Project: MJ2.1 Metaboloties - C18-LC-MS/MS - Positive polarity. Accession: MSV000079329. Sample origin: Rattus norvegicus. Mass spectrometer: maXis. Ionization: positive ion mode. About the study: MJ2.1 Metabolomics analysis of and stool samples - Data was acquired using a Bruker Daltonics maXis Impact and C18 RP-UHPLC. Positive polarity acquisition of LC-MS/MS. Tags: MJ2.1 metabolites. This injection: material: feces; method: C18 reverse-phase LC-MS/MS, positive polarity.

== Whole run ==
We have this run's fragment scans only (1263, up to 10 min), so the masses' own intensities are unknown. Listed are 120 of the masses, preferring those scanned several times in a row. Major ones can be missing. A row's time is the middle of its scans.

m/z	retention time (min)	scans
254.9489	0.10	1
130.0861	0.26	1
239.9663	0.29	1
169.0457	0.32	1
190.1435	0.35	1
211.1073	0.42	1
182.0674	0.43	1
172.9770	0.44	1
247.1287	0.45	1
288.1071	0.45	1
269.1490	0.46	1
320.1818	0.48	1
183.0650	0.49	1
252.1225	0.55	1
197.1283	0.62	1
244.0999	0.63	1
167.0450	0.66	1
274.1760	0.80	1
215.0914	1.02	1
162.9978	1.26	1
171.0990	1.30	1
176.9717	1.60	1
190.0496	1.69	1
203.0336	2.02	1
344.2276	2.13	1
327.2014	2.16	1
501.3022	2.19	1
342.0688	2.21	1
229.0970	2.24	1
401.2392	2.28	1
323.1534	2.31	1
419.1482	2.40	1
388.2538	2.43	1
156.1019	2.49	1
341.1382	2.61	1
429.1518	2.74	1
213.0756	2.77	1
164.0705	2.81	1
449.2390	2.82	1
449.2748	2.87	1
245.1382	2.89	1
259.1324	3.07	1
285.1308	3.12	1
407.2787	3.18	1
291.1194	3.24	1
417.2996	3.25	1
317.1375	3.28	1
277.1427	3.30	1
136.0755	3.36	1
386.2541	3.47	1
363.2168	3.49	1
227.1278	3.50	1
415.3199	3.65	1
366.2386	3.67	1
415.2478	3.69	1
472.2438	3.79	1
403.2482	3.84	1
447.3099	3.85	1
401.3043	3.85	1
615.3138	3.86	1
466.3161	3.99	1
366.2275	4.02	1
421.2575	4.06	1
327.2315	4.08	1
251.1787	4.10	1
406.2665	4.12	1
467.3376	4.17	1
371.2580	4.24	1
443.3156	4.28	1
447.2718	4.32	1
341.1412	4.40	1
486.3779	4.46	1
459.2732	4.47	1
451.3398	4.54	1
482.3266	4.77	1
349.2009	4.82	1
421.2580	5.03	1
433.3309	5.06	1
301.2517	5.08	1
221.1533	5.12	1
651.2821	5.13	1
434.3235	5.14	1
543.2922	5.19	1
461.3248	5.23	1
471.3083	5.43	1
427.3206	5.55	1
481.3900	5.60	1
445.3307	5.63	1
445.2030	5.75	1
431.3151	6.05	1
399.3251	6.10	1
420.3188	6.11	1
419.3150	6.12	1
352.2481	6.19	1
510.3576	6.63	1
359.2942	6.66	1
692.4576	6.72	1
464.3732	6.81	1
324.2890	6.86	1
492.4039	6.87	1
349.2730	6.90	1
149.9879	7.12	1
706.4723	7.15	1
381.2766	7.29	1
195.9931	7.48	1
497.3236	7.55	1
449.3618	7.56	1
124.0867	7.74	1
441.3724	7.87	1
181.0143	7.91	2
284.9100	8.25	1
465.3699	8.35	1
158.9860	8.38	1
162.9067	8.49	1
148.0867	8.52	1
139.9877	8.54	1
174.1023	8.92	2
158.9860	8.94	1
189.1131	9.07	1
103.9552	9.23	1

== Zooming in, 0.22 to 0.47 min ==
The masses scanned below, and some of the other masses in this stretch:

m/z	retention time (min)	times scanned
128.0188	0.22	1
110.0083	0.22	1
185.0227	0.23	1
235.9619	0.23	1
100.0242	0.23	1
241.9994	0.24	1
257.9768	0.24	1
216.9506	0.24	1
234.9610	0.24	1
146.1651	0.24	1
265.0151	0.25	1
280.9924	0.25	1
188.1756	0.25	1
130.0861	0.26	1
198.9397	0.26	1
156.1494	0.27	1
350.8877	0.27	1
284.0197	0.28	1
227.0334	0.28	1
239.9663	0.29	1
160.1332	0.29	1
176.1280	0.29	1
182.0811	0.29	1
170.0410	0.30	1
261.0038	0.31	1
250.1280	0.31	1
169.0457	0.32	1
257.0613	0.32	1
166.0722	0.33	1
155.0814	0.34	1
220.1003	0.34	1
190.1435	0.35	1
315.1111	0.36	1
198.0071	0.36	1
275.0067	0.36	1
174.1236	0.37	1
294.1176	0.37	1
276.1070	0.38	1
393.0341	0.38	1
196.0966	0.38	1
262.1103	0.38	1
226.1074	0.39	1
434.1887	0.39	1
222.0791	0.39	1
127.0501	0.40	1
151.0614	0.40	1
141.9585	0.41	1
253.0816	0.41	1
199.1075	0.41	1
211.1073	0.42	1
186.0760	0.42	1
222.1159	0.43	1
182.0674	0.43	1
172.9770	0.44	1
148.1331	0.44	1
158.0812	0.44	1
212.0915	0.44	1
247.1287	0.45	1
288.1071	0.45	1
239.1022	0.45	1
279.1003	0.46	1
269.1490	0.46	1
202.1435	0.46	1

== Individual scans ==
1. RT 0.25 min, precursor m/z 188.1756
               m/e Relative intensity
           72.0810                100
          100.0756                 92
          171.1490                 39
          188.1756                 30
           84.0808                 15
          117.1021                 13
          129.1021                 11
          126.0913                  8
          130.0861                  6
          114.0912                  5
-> Level 2: N1-Acetylspermidine | C9H21N3O | [M+H]+ | CC(=O)NCCCNCCCCN. (Organic acids and derivatives > Carboximidic acids and derivatives).
Peak formulas, by exact mass: 72.0810 C4H10N+ (*CCCCN); 84.0808 C5H10N+ (C4H12N2O lost); 100.0756 C5H10NO+ (*CCCNC(C)=O); 114.0912 C6H12NO+ (C3H10N2 lost); 117.1021 C5H13N2O+ (*NCCCNC(C)=O); 129.1021 C6H13N2O+ (*CNCCCNC(C)=O); 171.1490 C9H19N2O+ (NH3 lost); 188.1756 C9H22N3O+ (precursor)

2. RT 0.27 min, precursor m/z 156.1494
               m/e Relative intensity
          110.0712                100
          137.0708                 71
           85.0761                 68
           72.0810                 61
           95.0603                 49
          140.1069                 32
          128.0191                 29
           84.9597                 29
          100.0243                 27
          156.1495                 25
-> Best ion formula, uncertain: C8H18N3+. Some main peaks are unassigned, so the spectrum may be mixed.

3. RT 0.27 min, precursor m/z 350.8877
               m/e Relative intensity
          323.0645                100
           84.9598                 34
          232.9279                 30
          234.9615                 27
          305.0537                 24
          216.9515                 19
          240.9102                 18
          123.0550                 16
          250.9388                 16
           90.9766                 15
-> Fragments with one fitting formula: 123.0550 C6H7N2O+.

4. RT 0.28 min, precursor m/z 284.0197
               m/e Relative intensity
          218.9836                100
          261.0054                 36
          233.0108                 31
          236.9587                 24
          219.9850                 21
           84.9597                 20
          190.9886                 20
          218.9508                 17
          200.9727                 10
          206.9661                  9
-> Reads as inorganic or metal-containing ion. Estimated probability 0.65.

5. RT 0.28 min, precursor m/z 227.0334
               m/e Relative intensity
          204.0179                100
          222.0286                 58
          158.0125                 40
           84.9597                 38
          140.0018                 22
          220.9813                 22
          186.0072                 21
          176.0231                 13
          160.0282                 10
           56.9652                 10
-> Reads as calcium adduct ion (CaC7H11N2O4+). Estimated probability 0.62.

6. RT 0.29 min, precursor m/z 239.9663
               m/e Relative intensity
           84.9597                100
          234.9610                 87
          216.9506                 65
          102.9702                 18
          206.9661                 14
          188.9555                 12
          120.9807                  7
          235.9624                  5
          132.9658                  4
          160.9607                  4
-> Reads as inorganic or metal-containing ion. Estimated probability 0.80.

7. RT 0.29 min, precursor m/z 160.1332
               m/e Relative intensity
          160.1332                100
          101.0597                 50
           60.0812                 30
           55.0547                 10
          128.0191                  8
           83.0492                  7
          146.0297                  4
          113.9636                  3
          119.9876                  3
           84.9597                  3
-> Ion formula C8H18NO2+; adduct and structure open. Estimated probability 1.00.
Peak formulas, by exact mass: 55.0547 C4H7+ (C4H11NO2 lost); 60.0812 C3H10N+ (C5H8O2 lost); 83.0492 C5H7O+; 101.0597 C5H9O2+ (C3H9N lost); 160.1332 C8H18NO2+ (precursor)

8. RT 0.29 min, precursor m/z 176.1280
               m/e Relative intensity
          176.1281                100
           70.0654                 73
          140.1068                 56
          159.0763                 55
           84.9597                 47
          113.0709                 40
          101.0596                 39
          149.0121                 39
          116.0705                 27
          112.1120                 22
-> C8H18NO3+; most likely C8H17NO3 as [M+H]+. No structure assigned. Estimated probability 0.96.
Peak formulas, by exact mass: 70.0654 C4H8N+ (C4H10O3 lost); 101.0596 C5H9O2+ (C3H9NO lost); 112.1120 C7H14N+ (CH2O2 + H2O lost); 116.0705 C5H10NO2+ (C3H8O lost); 140.1068 C8H14NO+ (2 H2O lost); 176.1281 C8H18NO3+ (precursor)
Candidates for C8H17NO3 [M+H]+, with the chance of each: 5-(2-hydroxypropylamino)pentanoic acid, CC(O)CNCCCCC(=O)O: 24%; 5-(3-hydroxypropylamino)pentanoic acid, O=C(O)CCCCNCCCO: 4%; something else: 72%

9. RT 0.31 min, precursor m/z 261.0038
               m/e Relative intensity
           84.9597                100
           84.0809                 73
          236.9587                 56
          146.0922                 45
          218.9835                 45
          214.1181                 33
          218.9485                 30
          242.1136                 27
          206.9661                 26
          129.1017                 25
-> No confident match or formula.

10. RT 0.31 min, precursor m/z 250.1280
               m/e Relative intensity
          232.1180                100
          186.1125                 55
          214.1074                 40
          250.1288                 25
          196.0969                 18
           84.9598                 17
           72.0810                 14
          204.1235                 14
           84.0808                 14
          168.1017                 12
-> C10H20NO6+; most likely C10H19NO6 as [M+H]+. No structure assigned. Estimated probability 0.90.
Peak formulas, by exact mass: 72.0810 C4H10N+ (C6H10O6 lost); 84.0808 C5H10N+ (C5H10O6 lost); 168.1017 C9H14NO2+; 186.1125 C9H16NO3+ (CH2O2 + H2O lost); 196.0969 C10H14NO3+ (3 H2O lost); 204.1235 C9H18NO4+ (CH2O2 lost); 214.1074 C10H16NO4+ (2 H2O lost); 232.1180 C10H18NO5+ (H2O lost); 250.1288 C10H20NO6+ (precursor)
Candidates for C10H19NO6 [M+H]+, with the chance of each: CC(C)C(NCC1(O)OCC(O)C1O)C(=O)O (in silico): 12%; CC(C)C(NCC(=O)C(O)C(O)CO)C(=O)O: 8%; something else: 80%

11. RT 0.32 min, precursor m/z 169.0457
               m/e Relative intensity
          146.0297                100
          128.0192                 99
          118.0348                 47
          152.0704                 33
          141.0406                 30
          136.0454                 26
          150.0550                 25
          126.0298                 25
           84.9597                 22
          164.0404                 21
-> No annotation.

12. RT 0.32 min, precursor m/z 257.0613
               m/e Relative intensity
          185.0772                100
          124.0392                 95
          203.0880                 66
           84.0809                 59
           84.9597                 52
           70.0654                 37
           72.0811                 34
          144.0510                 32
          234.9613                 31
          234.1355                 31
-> Fragments with one fitting formula: 72.0811 C4H10N+, 70.0654 C4H8N+. Often a marker: 70.0654 (proline immonium); isomers are possible.

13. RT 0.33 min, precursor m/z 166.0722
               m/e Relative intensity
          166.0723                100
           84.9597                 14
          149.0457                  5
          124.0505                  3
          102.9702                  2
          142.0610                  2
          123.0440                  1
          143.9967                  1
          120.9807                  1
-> Ion formula C6H8N5O+; adduct and structure open.

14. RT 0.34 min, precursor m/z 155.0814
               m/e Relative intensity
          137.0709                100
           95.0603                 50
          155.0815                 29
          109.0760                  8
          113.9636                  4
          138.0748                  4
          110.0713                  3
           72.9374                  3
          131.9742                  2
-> C7H11N2O2+; most likely C7H10N2O2 as [M+H]+. No structure assigned. Estimated probability 0.99.
Peak formulas, by exact mass: 95.0603 C5H7N2+ (C2H4O2 lost); 109.0760 C6H9N2+ (CH2O2 lost); 137.0709 C7H9N2O+ (H2O lost); 155.0815 C7H11N2O2+ (precursor)

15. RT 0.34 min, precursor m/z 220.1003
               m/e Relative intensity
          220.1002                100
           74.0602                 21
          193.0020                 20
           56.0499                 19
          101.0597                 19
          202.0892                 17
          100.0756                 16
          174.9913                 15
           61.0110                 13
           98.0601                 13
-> C9H18NO3S+; most likely C9H17NO3S as [M+H]+. No structure assigned. Estimated probability 0.83. Class: Carboxylic acids and derivatives. This scan alone may not settle the call.
Peak formulas, by exact mass: 56.0499 C3H6N+ (C6H12O3S lost); 61.0110 C2H5S+ (C7H13NO3 lost); 74.0602 C3H8NO+ (C6H10O2S lost); 98.0601 C5H8NO+ (C4H10O2S lost); 100.0756 C5H10NO+ (C4H8O2S lost); 101.0597 C5H9O2+ (C4H9NOS lost); 202.0892 C9H16NO2S+ (H2O lost); 220.1002 C9H18NO3S+ (precursor)

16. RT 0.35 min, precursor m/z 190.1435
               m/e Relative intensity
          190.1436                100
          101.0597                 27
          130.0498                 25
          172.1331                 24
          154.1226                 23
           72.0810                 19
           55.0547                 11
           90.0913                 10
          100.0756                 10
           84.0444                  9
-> C9H20NO3+; most likely C9H19NO3 as [M+H]+. No structure assigned. Estimated probability 0.87.
Peak formulas, by exact mass: 55.0547 C4H7+ (C5H13NO3 lost); 72.0810 C4H10N+ (C5H10O3 lost); 84.0444 C4H6NO+; 90.0913 C4H12NO+ (C5H8O2 lost); 100.0756 C5H10NO+ (C4H10O2 lost); 101.0597 C5H9O2+ (C4H11NO lost); 154.1226 C9H16NO+ (2 H2O lost); 172.1331 C9H18NO2+ (H2O lost); 190.1436 C9H20NO3+ (precursor)

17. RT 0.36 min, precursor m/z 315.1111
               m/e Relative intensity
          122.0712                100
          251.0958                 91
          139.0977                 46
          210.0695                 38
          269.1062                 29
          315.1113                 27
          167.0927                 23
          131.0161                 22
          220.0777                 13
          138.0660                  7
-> Best ion formula, uncertain: C12H19N4O4S+. Estimated probability 0.64.
Peak formulas, by exact mass: 122.0712 C6H8N3+ (C6H11NO4S lost); 131.0161 C5H7O2S+ (C7H12N4O2 lost); 138.0660 C6H8N3O+ (C6H11NO3S lost); 139.0977 C6H11N4+ (C6H8O4S lost); 167.0927 C7H11N4O+ (C5H8O3S lost); 210.0695 C9H12N3OS+ (C3H7NO3 lost); 220.0777 C10H12N4S+•; 251.0958 C11H15N4OS+ (CH2O2 + H2O lost); 269.1062 C11H17N4O2S+ (CH2O2 lost); 315.1113 C12H19N4O4S+ (precursor)
Candidates for C12H18N4O4S [M+H]+, with the chance of each: CC(=C(CCO)S(=O)O)N(C=O)Cc1cnc(C)nc1N: 12%; something else: 88%

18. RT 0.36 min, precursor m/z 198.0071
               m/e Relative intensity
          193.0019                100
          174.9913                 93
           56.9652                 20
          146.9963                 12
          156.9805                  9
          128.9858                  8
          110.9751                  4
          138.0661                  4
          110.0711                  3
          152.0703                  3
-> Reads as calcium adduct ion (CaC6H8NO4+). Estimated probability 0.94.

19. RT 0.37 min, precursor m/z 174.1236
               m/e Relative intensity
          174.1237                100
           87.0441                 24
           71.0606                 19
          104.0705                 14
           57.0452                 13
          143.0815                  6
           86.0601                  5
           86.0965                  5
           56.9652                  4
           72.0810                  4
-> C7H16N3O2+; most likely C7H15N3O2 as [M+H]+. No structure assigned. Estimated probability 0.92. Class: Carboxylic acids and derivatives.
Peak formulas, by exact mass: 57.0452 C2H5N2+ (C5H11NO2 lost); 71.0606 C3H7N2+ (C4H9NO2 lost); 72.0810 C4H10N+ (C3H6N2O2 lost); 86.0601 C4H8NO+ (C3H8N2O lost); 86.0965 C5H12N+ (C2H4N2O2 lost); 87.0441 C4H7O2+ (C3H9N3 lost); 104.0705 C4H10NO2+ (C3H6N2 lost); 143.0815 C6H11N2O2+ (CH5N lost); 174.1237 C7H16N3O2+ (precursor)
Candidates for C7H15N3O2 [M+H]+, with the chance of each: CN=C(NC)NCCCC(=O)O (in silico): 22%; something else: 78%

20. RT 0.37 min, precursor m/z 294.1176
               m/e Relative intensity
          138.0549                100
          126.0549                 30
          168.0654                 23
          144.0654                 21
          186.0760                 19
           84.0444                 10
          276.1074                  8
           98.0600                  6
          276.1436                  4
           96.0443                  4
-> Level 2: N-Acetylmuramic Acid | C11H19NO8 | [M+H]+ | CC(=O)NC1C(O)OC(CO)C(O)C1OC(C)C(=O)O. Compound class: Organooxygen compounds.
Peak formulas, by exact mass: 84.0444 C4H6NO+; 96.0443 C5H6NO+ (C6H14O7 lost); 98.0600 C5H8NO+ (C6H12O7 lost); 126.0549 C6H8NO2+ (C5H12O6 lost); 138.0549 C7H8NO2+; 144.0654 C6H10NO3+ (C5H10O5 lost); 168.0654 C8H10NO3+; 186.0760 C8H12NO4+ (C3H8O4 lost); 276.1074 C11H18NO7+ (H2O lost)

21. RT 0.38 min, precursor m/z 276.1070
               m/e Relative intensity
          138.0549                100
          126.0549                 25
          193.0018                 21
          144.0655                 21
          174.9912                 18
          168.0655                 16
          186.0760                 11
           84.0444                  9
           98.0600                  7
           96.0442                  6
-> Appears at about the same time as scan 20, and together they fit one molecule, C11H19NO8, as [M+H]+ there and [M+H-H2O]+ here. Tentatively N-Acetylmuramic Acid, CC(=O)NC1C(O)OC(CO)C(O)C1OC(C)C(=O)O (C11H19NO8, [M+H-H2O]+). Estimated probability 0.70. Class: Organooxygen compounds.
Peak formulas, by exact mass: 84.0444 C4H6NO+ (C7H12O6 lost); 96.0442 C5H6NO+ (C6H12O6 lost); 98.0600 C5H8NO+ (C6H10O6 lost); 126.0549 C6H8NO2+ (C5H10O5 lost); 138.0549 C7H8NO2+ (C4H10O5 lost); 144.0655 C6H10NO3+ (C5H8O4 lost); 168.0655 C8H10NO3+ (C3H8O4 lost); 186.0760 C8H12NO4+ (C3H6O3 lost)
Candidates, with the chance of each: N-Acetylmuramic Acid, CC(=O)NC1C(O)OC(CO)C(O)C1OC(C)C(=O)O as [M+H-H2O]+: 70%; CC(O)=NC1C2OCC(O2)C(O)C1OC(C)C(=O)O as [M+H]+: 17%; something else: 13%

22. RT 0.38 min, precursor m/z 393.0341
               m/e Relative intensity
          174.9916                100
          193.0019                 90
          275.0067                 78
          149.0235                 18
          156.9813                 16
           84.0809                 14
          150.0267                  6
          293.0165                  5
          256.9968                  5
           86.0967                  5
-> Ranked ion formulas (unconfirmed): C11H13N4O10S+ 0.56. The first would be C11H12N4O10S as [M+H]+. If C11H13N4O10S+: peaks explained: 149.0235 C8H5O3+, 84.0809 C5H10N+.

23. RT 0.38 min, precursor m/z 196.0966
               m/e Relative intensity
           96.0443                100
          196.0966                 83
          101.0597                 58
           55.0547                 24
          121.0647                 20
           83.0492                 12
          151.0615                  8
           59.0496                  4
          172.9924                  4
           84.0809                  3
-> Ion formula C10H14NO3+; adduct and structure open. Estimated probability 0.99.
Peak formulas, by exact mass: 55.0547 C4H7+ (C6H7NO3 lost); 59.0496 C3H7O+ (C7H7NO2 lost); 83.0492 C5H7O+ (C5H7NO2 lost); 96.0443 C5H6NO+ (C5H8O2 lost); 101.0597 C5H9O2+ (C5H5NO lost); 121.0647 C8H9O+ (C2H5NO2 lost); 196.0966 C10H14NO3+ (precursor)
Candidates for C10H13NO3 [M+H]+, with the chance of each: 5-(4-oxo-1-pyridinyl)pentanoic acid, O=C(O)CCCCn1ccc(=O)cc1: 14%; O=C([O-])CCCC[n+]1cccc(O)c1 (in silico): 3%; something else: 83%

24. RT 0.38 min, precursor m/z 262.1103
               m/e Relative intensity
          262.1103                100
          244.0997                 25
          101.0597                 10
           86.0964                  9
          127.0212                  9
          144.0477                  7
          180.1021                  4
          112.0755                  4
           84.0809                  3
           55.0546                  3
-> C11H20NO4S+ fits the precursor's mass; [M+H]+ of C11H19NO4S. Structure not assigned.
Peak formulas, by exact mass: 55.0546 C4H7+; 84.0809 C5H10N+ (C6H10O4S lost); 86.0964 C5H12N+ (C6H8O4S lost); 101.0597 C5H9O2+ (C6H11NO2S lost); 112.0755 C6H10NO+ (C5H10O3S lost); 127.0212 C6H7OS+ (C5H13NO3 lost); 144.0477 C6H10NOS+ (C5H10O3 lost); 180.1021 C10H14NO2+; 244.0997 C11H18NO3S+ (H2O lost); 262.1103 C11H20NO4S+ (precursor)

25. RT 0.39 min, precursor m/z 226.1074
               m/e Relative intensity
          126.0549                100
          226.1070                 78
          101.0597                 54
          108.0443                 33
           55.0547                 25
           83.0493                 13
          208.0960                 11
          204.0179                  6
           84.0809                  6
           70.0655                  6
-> C11H16NO4+; most likely C11H15NO4 as [M+H]+. No structure assigned. Estimated probability 0.76.
Peak formulas, by exact mass: 55.0547 C4H7+ (C7H9NO4 lost); 70.0655 C4H8N+ (C7H8O4 lost); 83.0493 C5H7O+ (C6H9NO3 lost); 84.0809 C5H10N+ (C6H6O4 lost); 101.0597 C5H9O2+ (C6H7NO2 lost); 108.0443 C6H6NO+ (C5H10O3 lost); 126.0549 C6H8NO2+ (C5H8O2 lost); 208.0960 C11H14NO3+ (H2O lost); 226.1070 C11H16NO4+ (precursor)
Candidates for C11H15NO4 [M+H]+, with the chance of each: 5-(3-hydroxy-2-methyl-4-oxo-1-pyridinyl)pentanoic acid, Cc1c(O)c(=O)ccn1CCCCC(=O)O: 24%; something else: 76%

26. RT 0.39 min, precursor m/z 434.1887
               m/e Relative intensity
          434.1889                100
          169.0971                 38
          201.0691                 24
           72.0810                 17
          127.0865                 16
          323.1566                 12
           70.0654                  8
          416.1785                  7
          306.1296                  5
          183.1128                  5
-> C17H32N5O4S2+; most likely C17H31N5O4S2 as [M+H]+. No structure assigned. Estimated probability 0.87. Class: Carboxylic acids and derivatives.
Peak formulas, by exact mass: 70.0654 C4H8N+; 72.0810 C4H10N+; 127.0865 C6H11N2O+; 169.0971 C8H13N2O2+; 183.1128 C9H15N2O2+; 306.1296 C12H24N3O2S2+ (C5H8N2O2 lost); 323.1566 C12H27N4O2S2+ (C5H5NO2 lost); 416.1785 C17H30N5O3S2+ (H2O lost); 434.1889 C17H32N5O4S2+ (precursor)

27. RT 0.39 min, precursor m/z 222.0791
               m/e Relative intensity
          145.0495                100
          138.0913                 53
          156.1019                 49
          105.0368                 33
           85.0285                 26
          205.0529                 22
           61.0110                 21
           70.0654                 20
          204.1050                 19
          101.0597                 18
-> C8H16NO4S+; most likely C8H15NO4S as [M+H]+. No structure assigned. Estimated probability 0.80.
Peak formulas, by exact mass: 61.0110 C2H5S+ (C6H11NO4 lost); 70.0654 C4H8N+ (C4H8O4S lost); 85.0285 C4H5O2+ (C4H11NO2S lost); 101.0597 C5H9O2+ (C3H7NO2S lost); 105.0368 C4H9OS+ (C4H7NO3 lost); 138.0913 C8H12NO+; 145.0495 C6H9O4+ (C2H7NS lost); 156.1019 C8H14NO2+ (H2O2S lost); 205.0529 C8H13O4S+ (NH3 lost)

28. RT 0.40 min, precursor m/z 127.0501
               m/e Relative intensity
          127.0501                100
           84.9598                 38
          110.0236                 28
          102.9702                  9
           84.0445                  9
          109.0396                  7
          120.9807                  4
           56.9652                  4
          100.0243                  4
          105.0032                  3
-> [M+H]+ of C5H6N2O2, probably Thymine, Cc1cnc(O)nc1O.

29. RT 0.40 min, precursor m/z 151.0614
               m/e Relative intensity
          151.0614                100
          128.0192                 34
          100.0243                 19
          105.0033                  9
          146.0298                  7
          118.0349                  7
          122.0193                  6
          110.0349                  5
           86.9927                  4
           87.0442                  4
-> Best ion formula, uncertain: C5H12NO2S+. The selected precursor is its M+1 isotope peak.

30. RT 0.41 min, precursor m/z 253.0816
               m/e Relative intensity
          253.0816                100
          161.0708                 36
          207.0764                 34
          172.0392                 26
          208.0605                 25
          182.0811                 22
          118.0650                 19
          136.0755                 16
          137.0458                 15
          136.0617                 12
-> C11H13N2O5+; most likely C11H12N2O5 as [M+H]+. No structure assigned. Estimated probability 0.87.
Peak formulas, by exact mass: 118.0650 C8H8N+ (C3H5NO5 lost); 136.0755 C8H10NO+ (C3H3NO4 lost); 161.0708 C9H9N2O+ (C2H4O4 lost); 172.0392 C10H6NO2+; 182.0811 C9H12NO3+ (C2HNO2 lost); 207.0764 C10H11N2O3+ (CH2O2 lost); 208.0605 C10H10NO4+ (CH3NO lost); 253.0816 C11H13N2O5+ (precursor)

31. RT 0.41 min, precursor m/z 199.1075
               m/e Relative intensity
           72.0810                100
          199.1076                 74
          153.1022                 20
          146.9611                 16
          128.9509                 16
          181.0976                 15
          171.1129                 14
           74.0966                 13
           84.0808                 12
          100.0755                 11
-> Ion formula C9H15N2O3+; adduct and structure open. Estimated probability 0.99. Class: Carboxylic acids and derivatives.
Peak formulas, by exact mass: 72.0810 C4H10N+ (C5H5NO3 lost); 74.0966 C4H12N+ (C5H3NO3 lost); 84.0808 C5H10N+ (C4H5NO3 lost); 100.0755 C5H10NO+ (C4H5NO2 lost); 153.1022 C8H13N2O+ (CH2O2 lost); 171.1129 C8H15N2O2+ (CO lost); 181.0976 C9H13N2O2+ (H2O lost); 199.1076 C9H15N2O3+ (precursor)

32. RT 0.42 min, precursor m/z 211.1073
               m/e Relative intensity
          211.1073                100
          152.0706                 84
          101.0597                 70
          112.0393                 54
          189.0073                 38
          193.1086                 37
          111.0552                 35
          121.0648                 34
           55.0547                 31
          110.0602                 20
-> Best ion formula, uncertain: C10H15N2O3+. Estimated probability 0.69.
Peak formulas, by exact mass: 55.0547 C4H7+ (C6H8N2O3 lost); 101.0597 C5H9O2+ (C5H6N2O lost); 110.0602 C6H8NO+ (C4H7NO2 lost); 111.0552 C5H7N2O+ (C5H8O2 lost); 112.0393 C5H6NO2+ (C5H9NO lost); 121.0648 C8H9O+ (C2H6N2O2 lost); 152.0706 C8H10NO2+ (C2H5NO lost); 211.1073 C10H15N2O3+ (precursor)

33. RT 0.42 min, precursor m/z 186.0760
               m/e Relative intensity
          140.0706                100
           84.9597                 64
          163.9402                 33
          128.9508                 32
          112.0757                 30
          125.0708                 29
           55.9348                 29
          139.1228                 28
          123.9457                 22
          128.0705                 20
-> Ion formula C8H12NO4+; adduct and structure open.

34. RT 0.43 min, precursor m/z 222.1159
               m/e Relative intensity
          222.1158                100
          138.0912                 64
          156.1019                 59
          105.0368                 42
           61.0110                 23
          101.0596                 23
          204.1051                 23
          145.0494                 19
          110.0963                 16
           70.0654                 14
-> C9H20NO3S+; most likely C9H19NO3S as [M+H]+. No structure assigned. Estimated probability 0.97.
Peak formulas, by exact mass: 61.0110 C2H5S+ (C7H15NO3 lost); 70.0654 C4H8N+ (C5H12O3S lost); 101.0596 C5H9O2+ (C4H11NOS lost); 105.0368 C4H9OS+ (C5H11NO2 lost); 110.0963 C7H12N+; 138.0912 C8H12NO+; 156.1019 C8H14NO2+; 204.1051 C9H18NO2S+ (H2O lost); 222.1158 C9H20NO3S+ (precursor)

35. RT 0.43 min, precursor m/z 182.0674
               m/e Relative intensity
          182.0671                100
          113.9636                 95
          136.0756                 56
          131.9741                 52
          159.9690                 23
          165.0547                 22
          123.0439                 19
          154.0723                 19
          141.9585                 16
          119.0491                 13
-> Best ion formula, uncertain: C6H8N5O2+. The call may need more than this one scan.

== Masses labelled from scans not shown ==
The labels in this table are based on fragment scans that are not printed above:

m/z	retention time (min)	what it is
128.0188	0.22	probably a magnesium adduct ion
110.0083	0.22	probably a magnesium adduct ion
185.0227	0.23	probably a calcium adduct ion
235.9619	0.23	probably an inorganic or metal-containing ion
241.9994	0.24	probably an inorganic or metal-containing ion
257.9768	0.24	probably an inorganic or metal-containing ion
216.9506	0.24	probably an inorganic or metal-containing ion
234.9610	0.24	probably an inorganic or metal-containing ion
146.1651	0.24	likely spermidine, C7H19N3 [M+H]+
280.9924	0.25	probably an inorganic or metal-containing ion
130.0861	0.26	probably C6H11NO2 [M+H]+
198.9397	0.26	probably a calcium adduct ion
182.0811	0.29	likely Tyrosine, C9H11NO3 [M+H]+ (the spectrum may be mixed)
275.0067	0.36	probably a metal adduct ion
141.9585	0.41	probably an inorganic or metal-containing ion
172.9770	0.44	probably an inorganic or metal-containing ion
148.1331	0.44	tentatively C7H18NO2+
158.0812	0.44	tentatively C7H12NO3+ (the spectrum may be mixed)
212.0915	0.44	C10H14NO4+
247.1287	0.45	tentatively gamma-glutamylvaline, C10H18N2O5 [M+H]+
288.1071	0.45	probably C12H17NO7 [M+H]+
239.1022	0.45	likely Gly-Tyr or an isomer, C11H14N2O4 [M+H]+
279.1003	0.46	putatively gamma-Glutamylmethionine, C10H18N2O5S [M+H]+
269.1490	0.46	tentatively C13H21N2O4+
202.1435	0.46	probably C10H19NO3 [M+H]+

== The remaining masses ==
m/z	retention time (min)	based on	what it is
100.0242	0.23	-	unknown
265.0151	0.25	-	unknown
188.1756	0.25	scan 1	putatively N1-Acetylspermidine, C9H21N3O [M+H]+
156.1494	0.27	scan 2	tentatively C8H18N3+ (the spectrum may be mixed)
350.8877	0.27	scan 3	unknown
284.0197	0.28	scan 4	probably an inorganic or metal-containing ion
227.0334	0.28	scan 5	probably a calcium adduct ion
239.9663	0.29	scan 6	probably an inorganic or metal-containing ion
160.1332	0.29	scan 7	C8H18NO2+
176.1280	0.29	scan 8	probably C8H17NO3 [M+H]+
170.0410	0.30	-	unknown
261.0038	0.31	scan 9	unknown
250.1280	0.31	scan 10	probably C10H19NO6 [M+H]+
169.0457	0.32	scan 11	unknown
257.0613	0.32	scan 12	unknown
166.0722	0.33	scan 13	probably C6H8N5O+
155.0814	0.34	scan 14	probably C7H10N2O2 [M+H]+
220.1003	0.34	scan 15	probably C9H17NO3S [M+H]+
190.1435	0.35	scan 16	probably C9H19NO3 [M+H]+
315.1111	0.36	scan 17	tentatively C12H19N4O4S+
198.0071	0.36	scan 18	probably a calcium adduct ion
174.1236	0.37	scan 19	probably C7H15N3O2 [M+H]+
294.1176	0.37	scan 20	putatively N-Acetylmuramic Acid, C11H19NO8 [M+H]+
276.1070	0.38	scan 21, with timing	probably [M+H-H2O]+ of the molecule that gives 294.1176 (putatively N-Acetylmuramic Acid)
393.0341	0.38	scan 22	unknown
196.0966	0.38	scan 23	C10H14NO3+
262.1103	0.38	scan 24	probably C11H19NO4S [M+H]+
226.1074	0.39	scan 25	probably C11H15NO4 [M+H]+
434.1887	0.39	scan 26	probably C17H31N5O4S2 [M+H]+
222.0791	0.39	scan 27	probably C8H15NO4S [M+H]+
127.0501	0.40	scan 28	likely Thymine, C5H6N2O2 [M+H]+
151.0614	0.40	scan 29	perhaps an isotope peak of C5H12NO2S+
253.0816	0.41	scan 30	probably C11H12N2O5 [M+H]+
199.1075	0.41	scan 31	C9H15N2O3+
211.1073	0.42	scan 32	tentatively C10H15N2O3+
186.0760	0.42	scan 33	probably C8H12NO4+
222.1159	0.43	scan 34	probably C9H19NO3S [M+H]+
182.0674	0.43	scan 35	tentatively C6H8N5O2+

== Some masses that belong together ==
- At 0.37 min, 2 masses probably come from one molecule, putatively N-Acetylmuramic Acid (C11H19NO8): 294.1176 [M+H]+ and 276.1070 [M+H-H2O]+.